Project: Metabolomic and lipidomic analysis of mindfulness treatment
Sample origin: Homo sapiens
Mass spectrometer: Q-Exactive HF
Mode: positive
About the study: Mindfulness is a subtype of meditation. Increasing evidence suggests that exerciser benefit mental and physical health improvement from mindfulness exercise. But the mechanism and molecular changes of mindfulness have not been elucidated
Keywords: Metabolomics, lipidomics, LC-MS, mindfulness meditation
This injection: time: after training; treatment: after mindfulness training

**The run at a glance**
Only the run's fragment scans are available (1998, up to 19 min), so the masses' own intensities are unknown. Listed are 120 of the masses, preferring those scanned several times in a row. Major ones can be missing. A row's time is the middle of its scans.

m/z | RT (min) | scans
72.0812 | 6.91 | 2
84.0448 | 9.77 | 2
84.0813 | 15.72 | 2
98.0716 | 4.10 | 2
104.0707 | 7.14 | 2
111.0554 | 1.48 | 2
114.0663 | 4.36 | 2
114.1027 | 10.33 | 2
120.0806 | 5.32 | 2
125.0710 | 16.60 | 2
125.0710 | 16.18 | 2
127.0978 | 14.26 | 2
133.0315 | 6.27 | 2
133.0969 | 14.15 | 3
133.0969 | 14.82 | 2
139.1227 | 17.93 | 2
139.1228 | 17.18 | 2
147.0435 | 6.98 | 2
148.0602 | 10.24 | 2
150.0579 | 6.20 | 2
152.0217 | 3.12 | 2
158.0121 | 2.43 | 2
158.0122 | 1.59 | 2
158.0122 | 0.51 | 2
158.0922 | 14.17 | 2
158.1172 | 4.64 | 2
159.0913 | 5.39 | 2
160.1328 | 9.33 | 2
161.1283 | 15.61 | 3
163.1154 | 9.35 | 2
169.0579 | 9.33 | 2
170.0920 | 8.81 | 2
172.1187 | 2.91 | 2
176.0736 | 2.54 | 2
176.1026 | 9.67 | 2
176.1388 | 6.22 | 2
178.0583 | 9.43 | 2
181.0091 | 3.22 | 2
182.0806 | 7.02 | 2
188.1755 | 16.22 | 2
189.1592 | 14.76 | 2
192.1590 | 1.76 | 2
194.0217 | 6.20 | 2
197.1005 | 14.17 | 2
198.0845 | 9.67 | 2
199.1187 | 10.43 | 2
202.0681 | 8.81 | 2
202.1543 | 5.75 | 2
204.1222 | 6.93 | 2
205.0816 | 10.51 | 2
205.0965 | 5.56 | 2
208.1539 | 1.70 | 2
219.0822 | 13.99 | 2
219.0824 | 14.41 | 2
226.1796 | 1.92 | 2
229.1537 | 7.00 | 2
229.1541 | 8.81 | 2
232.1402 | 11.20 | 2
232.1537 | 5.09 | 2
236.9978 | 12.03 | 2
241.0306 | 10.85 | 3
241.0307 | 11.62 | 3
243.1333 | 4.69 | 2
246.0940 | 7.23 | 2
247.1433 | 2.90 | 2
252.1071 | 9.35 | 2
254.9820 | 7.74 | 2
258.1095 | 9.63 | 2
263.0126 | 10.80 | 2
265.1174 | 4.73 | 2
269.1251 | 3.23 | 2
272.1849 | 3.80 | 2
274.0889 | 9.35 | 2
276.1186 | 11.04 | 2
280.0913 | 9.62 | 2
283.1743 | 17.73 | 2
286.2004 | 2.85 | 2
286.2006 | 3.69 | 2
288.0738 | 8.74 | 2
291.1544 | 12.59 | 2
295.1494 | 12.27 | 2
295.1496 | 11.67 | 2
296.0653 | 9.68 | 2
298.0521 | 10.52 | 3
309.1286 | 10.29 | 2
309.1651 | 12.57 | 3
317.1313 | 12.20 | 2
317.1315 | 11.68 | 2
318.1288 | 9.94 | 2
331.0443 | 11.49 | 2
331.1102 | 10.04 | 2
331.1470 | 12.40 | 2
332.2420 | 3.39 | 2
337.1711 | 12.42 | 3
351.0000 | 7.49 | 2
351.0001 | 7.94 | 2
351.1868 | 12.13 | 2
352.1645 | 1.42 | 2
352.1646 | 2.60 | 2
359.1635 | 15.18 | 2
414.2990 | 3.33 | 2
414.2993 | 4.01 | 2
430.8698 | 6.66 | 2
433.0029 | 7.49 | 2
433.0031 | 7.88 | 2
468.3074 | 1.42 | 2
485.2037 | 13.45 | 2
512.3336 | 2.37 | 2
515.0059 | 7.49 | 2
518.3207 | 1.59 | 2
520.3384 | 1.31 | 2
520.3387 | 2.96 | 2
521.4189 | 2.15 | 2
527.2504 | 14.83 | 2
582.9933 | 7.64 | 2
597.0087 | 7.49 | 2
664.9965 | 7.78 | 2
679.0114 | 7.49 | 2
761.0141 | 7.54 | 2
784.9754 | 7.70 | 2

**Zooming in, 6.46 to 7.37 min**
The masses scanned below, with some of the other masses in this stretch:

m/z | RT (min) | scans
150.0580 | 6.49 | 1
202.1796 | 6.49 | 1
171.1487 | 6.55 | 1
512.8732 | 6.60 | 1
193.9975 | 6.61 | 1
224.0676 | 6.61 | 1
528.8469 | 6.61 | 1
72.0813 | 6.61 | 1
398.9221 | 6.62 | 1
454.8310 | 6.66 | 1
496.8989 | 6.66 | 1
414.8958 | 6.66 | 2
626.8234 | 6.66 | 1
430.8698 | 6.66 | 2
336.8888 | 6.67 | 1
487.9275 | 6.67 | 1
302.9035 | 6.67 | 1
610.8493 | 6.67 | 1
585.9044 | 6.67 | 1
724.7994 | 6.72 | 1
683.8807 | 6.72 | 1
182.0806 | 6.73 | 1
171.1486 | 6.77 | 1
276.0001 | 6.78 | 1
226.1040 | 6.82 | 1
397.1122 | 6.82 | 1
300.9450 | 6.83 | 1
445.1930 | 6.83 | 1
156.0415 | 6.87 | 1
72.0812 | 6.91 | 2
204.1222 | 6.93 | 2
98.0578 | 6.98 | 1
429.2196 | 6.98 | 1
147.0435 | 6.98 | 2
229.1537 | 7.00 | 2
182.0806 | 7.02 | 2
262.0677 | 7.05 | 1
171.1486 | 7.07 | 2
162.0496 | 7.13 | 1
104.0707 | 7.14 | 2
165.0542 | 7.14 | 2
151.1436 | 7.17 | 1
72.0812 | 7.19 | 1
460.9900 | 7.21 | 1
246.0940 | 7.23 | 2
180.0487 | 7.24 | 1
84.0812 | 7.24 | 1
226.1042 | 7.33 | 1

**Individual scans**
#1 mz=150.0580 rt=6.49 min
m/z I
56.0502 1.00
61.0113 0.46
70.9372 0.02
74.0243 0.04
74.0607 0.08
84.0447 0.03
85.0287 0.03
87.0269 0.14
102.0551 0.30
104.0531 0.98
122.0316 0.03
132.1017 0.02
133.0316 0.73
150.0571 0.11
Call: Level 2: Methionine | C5H11NO2S | [M+H]+ | CSCCC(N)C(=O)O.
Assigned peaks:
56.0502: C3H6N+ loss of C2H6O2S
61.0113: C2H5S+ loss of C3H7NO2
74.0243: C2H4NO2+ loss of C3H8S
74.0607: C3H8NO+ loss of C2H4OS
84.0447: C4H6NO+
85.0287: C4H5O2+
87.0269: C4H7S+ loss of CH5NO2
102.0551: C4H8NO2+ loss of CH4S
104.0531: C4H10NS+ loss of CH2O2
133.0316: C5H9O2S+ loss of NH3
150.0571: C5H12NO2S+ precursor

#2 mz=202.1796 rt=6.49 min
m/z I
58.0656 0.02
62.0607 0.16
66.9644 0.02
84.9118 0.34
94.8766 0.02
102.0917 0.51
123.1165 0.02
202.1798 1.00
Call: Ion C11H24NO2+, likely [M+H]+ of C11H23NO2; structure open.
Ranked candidates for C11H23NO2 [M+H]+:
37% 4-Hydroxy-1-(2-hydroxyethyl)-2,2,6,6-tetramethylpiperidine, CC1(C)CC(O)CC(C)(C)N1CCO
4% 1-(2-hydroxyethyl)-2,2,5,6-tetramethylpiperidin-4-ol, CC1C(O)CC(C)(C)N(CCO)C1C
4% 1-(2-hydroxyethyl)-2,2,5,5-tetramethylpiperidin-4-ol, CC1(C)CN(CCO)C(C)(C)CC1O
55% not listed
Assigned peaks:
62.0607: C2H8NO+
102.0917: C5H12NO+
123.1165: C9H15+
202.1798: C11H24NO2+ precursor

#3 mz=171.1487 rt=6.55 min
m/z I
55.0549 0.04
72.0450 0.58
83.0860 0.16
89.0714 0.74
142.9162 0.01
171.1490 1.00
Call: Ion C9H19N2O+, likely [M+H]+ of C9H18N2O; structure open.
Ranked candidates for C9H18N2O [M+H]+:
28% 3-Cyclohexyl-1,1-dimethylurea, CN(C)C(=O)NC1CCCCC1
72% not listed
Assigned peaks:
55.0549: C4H7+
72.0450: C3H6NO+ loss of C6H13N
83.0860: C6H11+ loss of C3H8N2O
89.0714: C3H9N2O+ loss of C6H10
171.1490: C9H19N2O+ precursor

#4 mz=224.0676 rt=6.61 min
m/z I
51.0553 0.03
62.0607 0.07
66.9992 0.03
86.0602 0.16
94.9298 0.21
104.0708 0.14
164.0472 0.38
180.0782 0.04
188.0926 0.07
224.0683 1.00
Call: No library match. No formula scored well. Neutral losses: HCl to 188.0926, CO2 to 180.0782, C2H4O2 to 164.0472. Small ions: 104.0708 C4H10NO2+, 86.0602 C4H8NO+, 62.0607 C2H8NO+.

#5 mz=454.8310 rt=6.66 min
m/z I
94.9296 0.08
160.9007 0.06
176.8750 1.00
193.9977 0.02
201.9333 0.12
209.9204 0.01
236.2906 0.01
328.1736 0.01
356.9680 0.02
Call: Reads as inorganic or metal-containing ion.

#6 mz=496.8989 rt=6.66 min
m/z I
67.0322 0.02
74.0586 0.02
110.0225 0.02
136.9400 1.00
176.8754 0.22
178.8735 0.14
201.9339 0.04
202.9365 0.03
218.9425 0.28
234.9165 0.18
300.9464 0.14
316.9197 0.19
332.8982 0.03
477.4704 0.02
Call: Reads as inorganic or metal-containing ion.

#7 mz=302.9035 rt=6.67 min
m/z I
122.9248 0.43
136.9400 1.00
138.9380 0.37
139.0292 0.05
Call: Reads as inorganic or metal-containing ion.

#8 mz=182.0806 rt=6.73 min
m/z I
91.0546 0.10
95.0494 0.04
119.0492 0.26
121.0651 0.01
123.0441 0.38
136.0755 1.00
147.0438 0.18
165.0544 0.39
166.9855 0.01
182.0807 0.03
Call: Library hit: Tyrosine; C9H11NO3; [M+H]+; OC(=O)C(N)Cc1ccc(O)cc1. Stereochemistry is not determined.
Assigned peaks:
91.0546: C7H7+ loss of C2H5NO3
95.0494: C6H7O+ loss of C3H5NO2
119.0492: C8H7O+ loss of CH5NO2
121.0651: C8H9O+ loss of CH3NO2
123.0441: C7H7O2+ loss of C2H5NO
136.0755: C8H10NO+ loss of CH2O2
147.0438: C9H7O2+ loss of H2O + NH3
165.0544: C9H9O3+ loss of NH3
182.0807: C9H12NO3+ precursor

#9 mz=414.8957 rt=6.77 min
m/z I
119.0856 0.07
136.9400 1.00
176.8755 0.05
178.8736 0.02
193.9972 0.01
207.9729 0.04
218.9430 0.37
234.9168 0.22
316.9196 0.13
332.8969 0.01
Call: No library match. No formula scored well. Neutral losses: H3PO4 to 316.9196. Small ions: 119.0856 C9H11+.

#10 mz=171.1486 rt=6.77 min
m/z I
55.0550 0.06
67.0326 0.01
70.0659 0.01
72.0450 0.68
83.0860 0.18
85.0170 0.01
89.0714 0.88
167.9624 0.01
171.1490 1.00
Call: Ion C9H19N2O+, likely [M+H]+ of C9H18N2O; structure open.
Ranked candidates for C9H18N2O [M+H]+:
28% 3-Cyclohexyl-1,1-dimethylurea, CN(C)C(=O)NC1CCCCC1
72% not listed
Assigned peaks:
55.0550: C4H7+
72.0450: C3H6NO+ loss of C6H13N
83.0860: C6H11+ loss of C3H8N2O
89.0714: C3H9N2O+ loss of C6H10
171.1490: C9H19N2O+ precursor

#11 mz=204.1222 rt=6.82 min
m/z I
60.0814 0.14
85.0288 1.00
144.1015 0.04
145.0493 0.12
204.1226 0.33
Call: The ion is C9H18NO4+.
Assigned peaks:
60.0814: C3H10N+
85.0288: C4H5O2+
145.0493: C6H9O4+ loss of C3H9N
204.1226: C9H18NO4+ precursor

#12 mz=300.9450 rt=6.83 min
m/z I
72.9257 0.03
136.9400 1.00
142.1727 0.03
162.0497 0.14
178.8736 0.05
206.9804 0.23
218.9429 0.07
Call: Reads as inorganic or metal-containing ion.

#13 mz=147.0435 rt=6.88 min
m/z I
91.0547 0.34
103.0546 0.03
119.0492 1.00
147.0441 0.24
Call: The ion is C9H7O2+. May be an in-source fragment.
Assigned peaks:
91.0547: C7H7+ loss of C2O2
119.0492: C8H7O+ loss of CO
147.0441: C9H7O2+ precursor

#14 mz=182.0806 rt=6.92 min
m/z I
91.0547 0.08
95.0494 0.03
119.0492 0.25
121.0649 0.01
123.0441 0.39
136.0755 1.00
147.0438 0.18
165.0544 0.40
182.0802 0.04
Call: Neutral formula C9H11NO3 ([M+H]+); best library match Tyrosine, SMILES NC(Cc1ccc(O)cc1)C(=O)O. Isomers are not excluded.
Assigned peaks:
91.0547: C7H7+ loss of C2H5NO3
95.0494: C6H7O+ loss of C3H5NO2
119.0492: C8H7O+ loss of CH5NO2
121.0649: C8H9O+ loss of CH3NO2
123.0441: C7H7O2+ loss of C2H5NO
136.0755: C8H10NO+ loss of CH2O2
147.0438: C9H7O2+ loss of H2O + NH3
165.0544: C9H9O3+ loss of NH3
182.0802: C9H12NO3+ precursor

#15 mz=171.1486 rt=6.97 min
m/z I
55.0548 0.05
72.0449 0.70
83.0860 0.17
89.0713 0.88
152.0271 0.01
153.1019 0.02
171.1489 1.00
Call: Ion C9H19N2O+, likely [M+H]+ of C9H18N2O; structure open.
Ranked candidates for C9H18N2O [M+H]+:
28% 3-Cyclohexyl-1,1-dimethylurea, CN(C)C(=O)NC1CCCCC1
72% not listed
Assigned peaks:
55.0548: C4H7+
72.0449: C3H6NO+ loss of C6H13N
83.0860: C6H11+ loss of C3H8N2O
89.0713: C3H9N2O+ loss of C6H10
171.1489: C9H19N2O+ precursor

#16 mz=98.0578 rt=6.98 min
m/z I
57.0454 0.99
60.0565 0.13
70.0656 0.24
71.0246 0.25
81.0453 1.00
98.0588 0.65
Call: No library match. No formula scored well. Small ions: 57.0454 C2H5N2+.

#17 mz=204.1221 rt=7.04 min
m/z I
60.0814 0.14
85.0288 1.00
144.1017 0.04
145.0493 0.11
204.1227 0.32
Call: The ion is C9H18NO4+. Class: Carboxylic acids and derivatives.
Assigned peaks:
60.0814: C3H10N+
85.0288: C4H5O2+
144.1017: C7H14NO2+ loss of C2H4O2
145.0493: C6H9O4+ loss of C3H9N
204.1227: C9H18NO4+ precursor

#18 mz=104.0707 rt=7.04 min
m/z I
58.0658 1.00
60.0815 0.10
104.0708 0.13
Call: Ion C4H10NO2+, likely [M+H]+ of C4H9NO2; structure open.
Ranked candidates for C4H9NO2 [M+H]+:
28% 2-aminobutyric acid, CCC(N)C(=O)O
4% Dimethylglycine, CN(C)CC(=O)O
3% N-Ethylglycine, CCNCC(=O)O
65% not listed
Assigned peaks:
58.0658: C3H8N+ loss of CH2O2
60.0815: C3H10N+ loss of CO2
104.0708: C4H10NO2+ precursor

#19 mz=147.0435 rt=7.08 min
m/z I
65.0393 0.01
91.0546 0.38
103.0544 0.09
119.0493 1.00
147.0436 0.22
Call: The ion is C9H7O2+. May be an in-source fragment.
Assigned peaks:
91.0546: C7H7+ loss of C2O2
103.0544: C8H7+ loss of CO2
119.0493: C8H7O+ loss of CO
147.0436: C9H7O2+ precursor

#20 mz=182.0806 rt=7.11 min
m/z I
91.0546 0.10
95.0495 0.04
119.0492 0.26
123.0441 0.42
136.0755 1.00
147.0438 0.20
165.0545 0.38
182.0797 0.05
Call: C9H11NO3, seen as [M+H]+. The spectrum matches Tyrosine, NC(Cc1ccc(O)cc1)C(=O)O (MSI level 2). Stereochemistry is not determined.
Assigned peaks:
91.0546: C7H7+ loss of C2H5NO3
95.0495: C6H7O+ loss of C3H5NO2
119.0492: C8H7O+ loss of CH5NO2
123.0441: C7H7O2+ loss of C2H5NO
136.0755: C8H10NO+ loss of CH2O2
147.0438: C9H7O2+ loss of H2O + NH3
165.0545: C9H9O3+ loss of NH3
182.0797: C9H12NO3+ precursor

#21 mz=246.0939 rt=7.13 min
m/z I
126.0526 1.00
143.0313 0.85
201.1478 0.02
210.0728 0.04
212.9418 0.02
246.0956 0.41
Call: Ion C8H17NNaO6+, likely [M+Na]+ of C8H17NO6; structure open.
Ranked candidates for C8H17NO6 [M+Na]+:
20% O=CC(NCCO)C(O)C(O)C(O)CO (in silico)
6% 2-(2-aminoethoxy)-3,4,5,6-tetrahydroxyhexanal, NCCOC(C=O)C(O)C(O)C(O)CO
74% not listed
Assigned peaks:
126.0526: C4H9NNaO2+
143.0313: C4H8NaO4+
246.0956: C8H17NNaO6+ precursor

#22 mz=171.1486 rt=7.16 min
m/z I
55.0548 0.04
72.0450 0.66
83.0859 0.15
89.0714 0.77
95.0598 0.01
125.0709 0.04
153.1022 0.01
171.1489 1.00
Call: Ion C9H19N2O+, likely [M+H]+ of C9H18N2O; structure open.
Ranked candidates for C9H18N2O [M+H]+:
28% 3-Cyclohexyl-1,1-dimethylurea, CN(C)C(=O)NC1CCCCC1
72% not listed
Assigned peaks:
55.0548: C4H7+
72.0450: C3H6NO+ loss of C6H13N
83.0859: C6H11+ loss of C3H8N2O
89.0714: C3H9N2O+ loss of C6H10
171.1489: C9H19N2O+ precursor

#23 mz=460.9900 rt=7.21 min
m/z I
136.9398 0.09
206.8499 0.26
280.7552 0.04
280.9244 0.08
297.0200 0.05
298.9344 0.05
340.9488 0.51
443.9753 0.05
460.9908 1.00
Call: Reads as inorganic or metal-containing ion.

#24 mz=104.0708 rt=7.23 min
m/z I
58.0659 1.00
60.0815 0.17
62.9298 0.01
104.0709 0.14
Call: Ion C4H10NO2+, likely [M+H]+ of C4H9NO2; structure open. Class: Carboxylic acids and derivatives.
Ranked candidates for C4H9NO2 [M+H]+:
29% Dimethylglycine, CN(C)CC(=O)O
8% N-Ethylglycine, CCNCC(=O)O
4% 3-amino-1-hydroxybutan-2-one, CC(N)C(=O)CO
59% not listed
Assigned peaks:
58.0659: C3H8N+ loss of CH2O2
60.0815: C3H10N+ loss of CO2
104.0709: C4H10NO2+ precursor

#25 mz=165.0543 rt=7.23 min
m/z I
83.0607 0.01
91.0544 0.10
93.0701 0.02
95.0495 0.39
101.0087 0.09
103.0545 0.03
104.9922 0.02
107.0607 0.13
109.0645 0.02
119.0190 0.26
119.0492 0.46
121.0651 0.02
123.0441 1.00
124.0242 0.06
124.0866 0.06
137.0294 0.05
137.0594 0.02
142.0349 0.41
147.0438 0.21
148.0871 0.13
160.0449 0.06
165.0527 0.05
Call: The ion is C9H9O3+.
Assigned peaks:
91.0544: C7H7+ loss of C2H2O3
95.0495: C6H7O+ loss of C3H2O2
119.0492: C8H7O+ loss of CH2O2
123.0441: C7H7O2+ loss of C2H2O
147.0438: C9H7O2+ loss of H2O

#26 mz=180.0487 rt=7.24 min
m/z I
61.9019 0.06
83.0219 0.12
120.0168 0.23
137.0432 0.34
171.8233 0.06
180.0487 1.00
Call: Ion C4H7N5NaO2+, likely [M+Na]+ of C4H7N5O2; structure open.
Assigned peaks:
120.0168: C3H3N3NaO+ loss of CH4N2O
180.0487: C4H7N5NaO2+ precursor

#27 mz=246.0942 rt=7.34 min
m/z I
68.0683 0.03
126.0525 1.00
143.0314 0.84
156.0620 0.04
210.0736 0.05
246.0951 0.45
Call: Ion C8H17NNaO6+, likely [M+Na]+ of C8H17NO6; structure open. Class: Organooxygen compounds.
Ranked candidates for C8H17NO6 [M+Na]+:
20% O=CC(NCCO)C(O)C(O)C(O)CO (in silico)
6% 2-(2-aminoethoxy)-3,4,5,6-tetrahydroxyhexanal, NCCOC(C=O)C(O)C(O)C(O)CO
74% not listed
Assigned peaks:
126.0525: C4H9NNaO2+
143.0314: C4H8NaO4+
246.0951: C8H17NNaO6+ precursor

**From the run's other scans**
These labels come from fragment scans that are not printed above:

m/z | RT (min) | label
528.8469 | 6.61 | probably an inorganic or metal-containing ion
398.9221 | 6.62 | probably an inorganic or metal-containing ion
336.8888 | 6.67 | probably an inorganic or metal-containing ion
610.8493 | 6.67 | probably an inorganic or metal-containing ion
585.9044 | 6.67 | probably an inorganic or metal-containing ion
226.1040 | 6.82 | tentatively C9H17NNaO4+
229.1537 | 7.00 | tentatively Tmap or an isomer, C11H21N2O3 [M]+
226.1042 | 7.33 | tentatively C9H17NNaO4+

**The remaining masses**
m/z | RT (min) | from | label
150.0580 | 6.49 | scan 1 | putatively Methionine, C5H11NO2S [M+H]+
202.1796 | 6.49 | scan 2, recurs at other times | probably C11H23NO2 [M+H]+ (perhaps background, or a peak's tail)
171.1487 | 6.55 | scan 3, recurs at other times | probably C9H18N2O [M+H]+ (perhaps background, or a peak's tail)
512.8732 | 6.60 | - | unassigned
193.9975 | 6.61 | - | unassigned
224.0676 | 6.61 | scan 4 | unassigned
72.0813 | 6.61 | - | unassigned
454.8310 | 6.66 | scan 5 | probably an inorganic or metal-containing ion
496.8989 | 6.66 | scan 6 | probably an inorganic or metal-containing ion
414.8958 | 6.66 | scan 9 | unassigned
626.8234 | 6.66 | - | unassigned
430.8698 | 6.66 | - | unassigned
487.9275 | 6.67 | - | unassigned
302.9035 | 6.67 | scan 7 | probably an inorganic or metal-containing ion
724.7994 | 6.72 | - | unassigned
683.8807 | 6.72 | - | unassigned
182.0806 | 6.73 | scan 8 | putatively Tyrosine, C9H11NO3 [M+H]+
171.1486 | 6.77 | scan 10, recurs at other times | probably C9H18N2O [M+H]+ (perhaps background, or a peak's tail)
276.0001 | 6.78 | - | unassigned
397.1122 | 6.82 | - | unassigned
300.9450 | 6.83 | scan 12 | probably an inorganic or metal-containing ion
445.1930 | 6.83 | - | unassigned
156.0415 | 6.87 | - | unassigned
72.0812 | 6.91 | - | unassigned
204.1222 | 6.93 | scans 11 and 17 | C9H18NO4+
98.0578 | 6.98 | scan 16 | unassigned
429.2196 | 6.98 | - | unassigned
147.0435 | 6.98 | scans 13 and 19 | C9H7O2+
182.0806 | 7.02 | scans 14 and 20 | putatively Tyrosine, C9H11NO3 [M+H]+
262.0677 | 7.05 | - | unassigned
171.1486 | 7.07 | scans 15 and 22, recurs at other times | probably C9H18N2O [M+H]+ (perhaps background, or a peak's tail)
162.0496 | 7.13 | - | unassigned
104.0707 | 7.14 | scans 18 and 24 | probably C4H9NO2 [M+H]+
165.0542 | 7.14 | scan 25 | C9H9O3+
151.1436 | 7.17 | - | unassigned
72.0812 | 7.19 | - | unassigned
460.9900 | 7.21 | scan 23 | probably an inorganic or metal-containing ion
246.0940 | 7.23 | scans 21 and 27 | probably C8H17NO6 [M+Na]+
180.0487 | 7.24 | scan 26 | probably C4H7N5O2 [M+Na]+
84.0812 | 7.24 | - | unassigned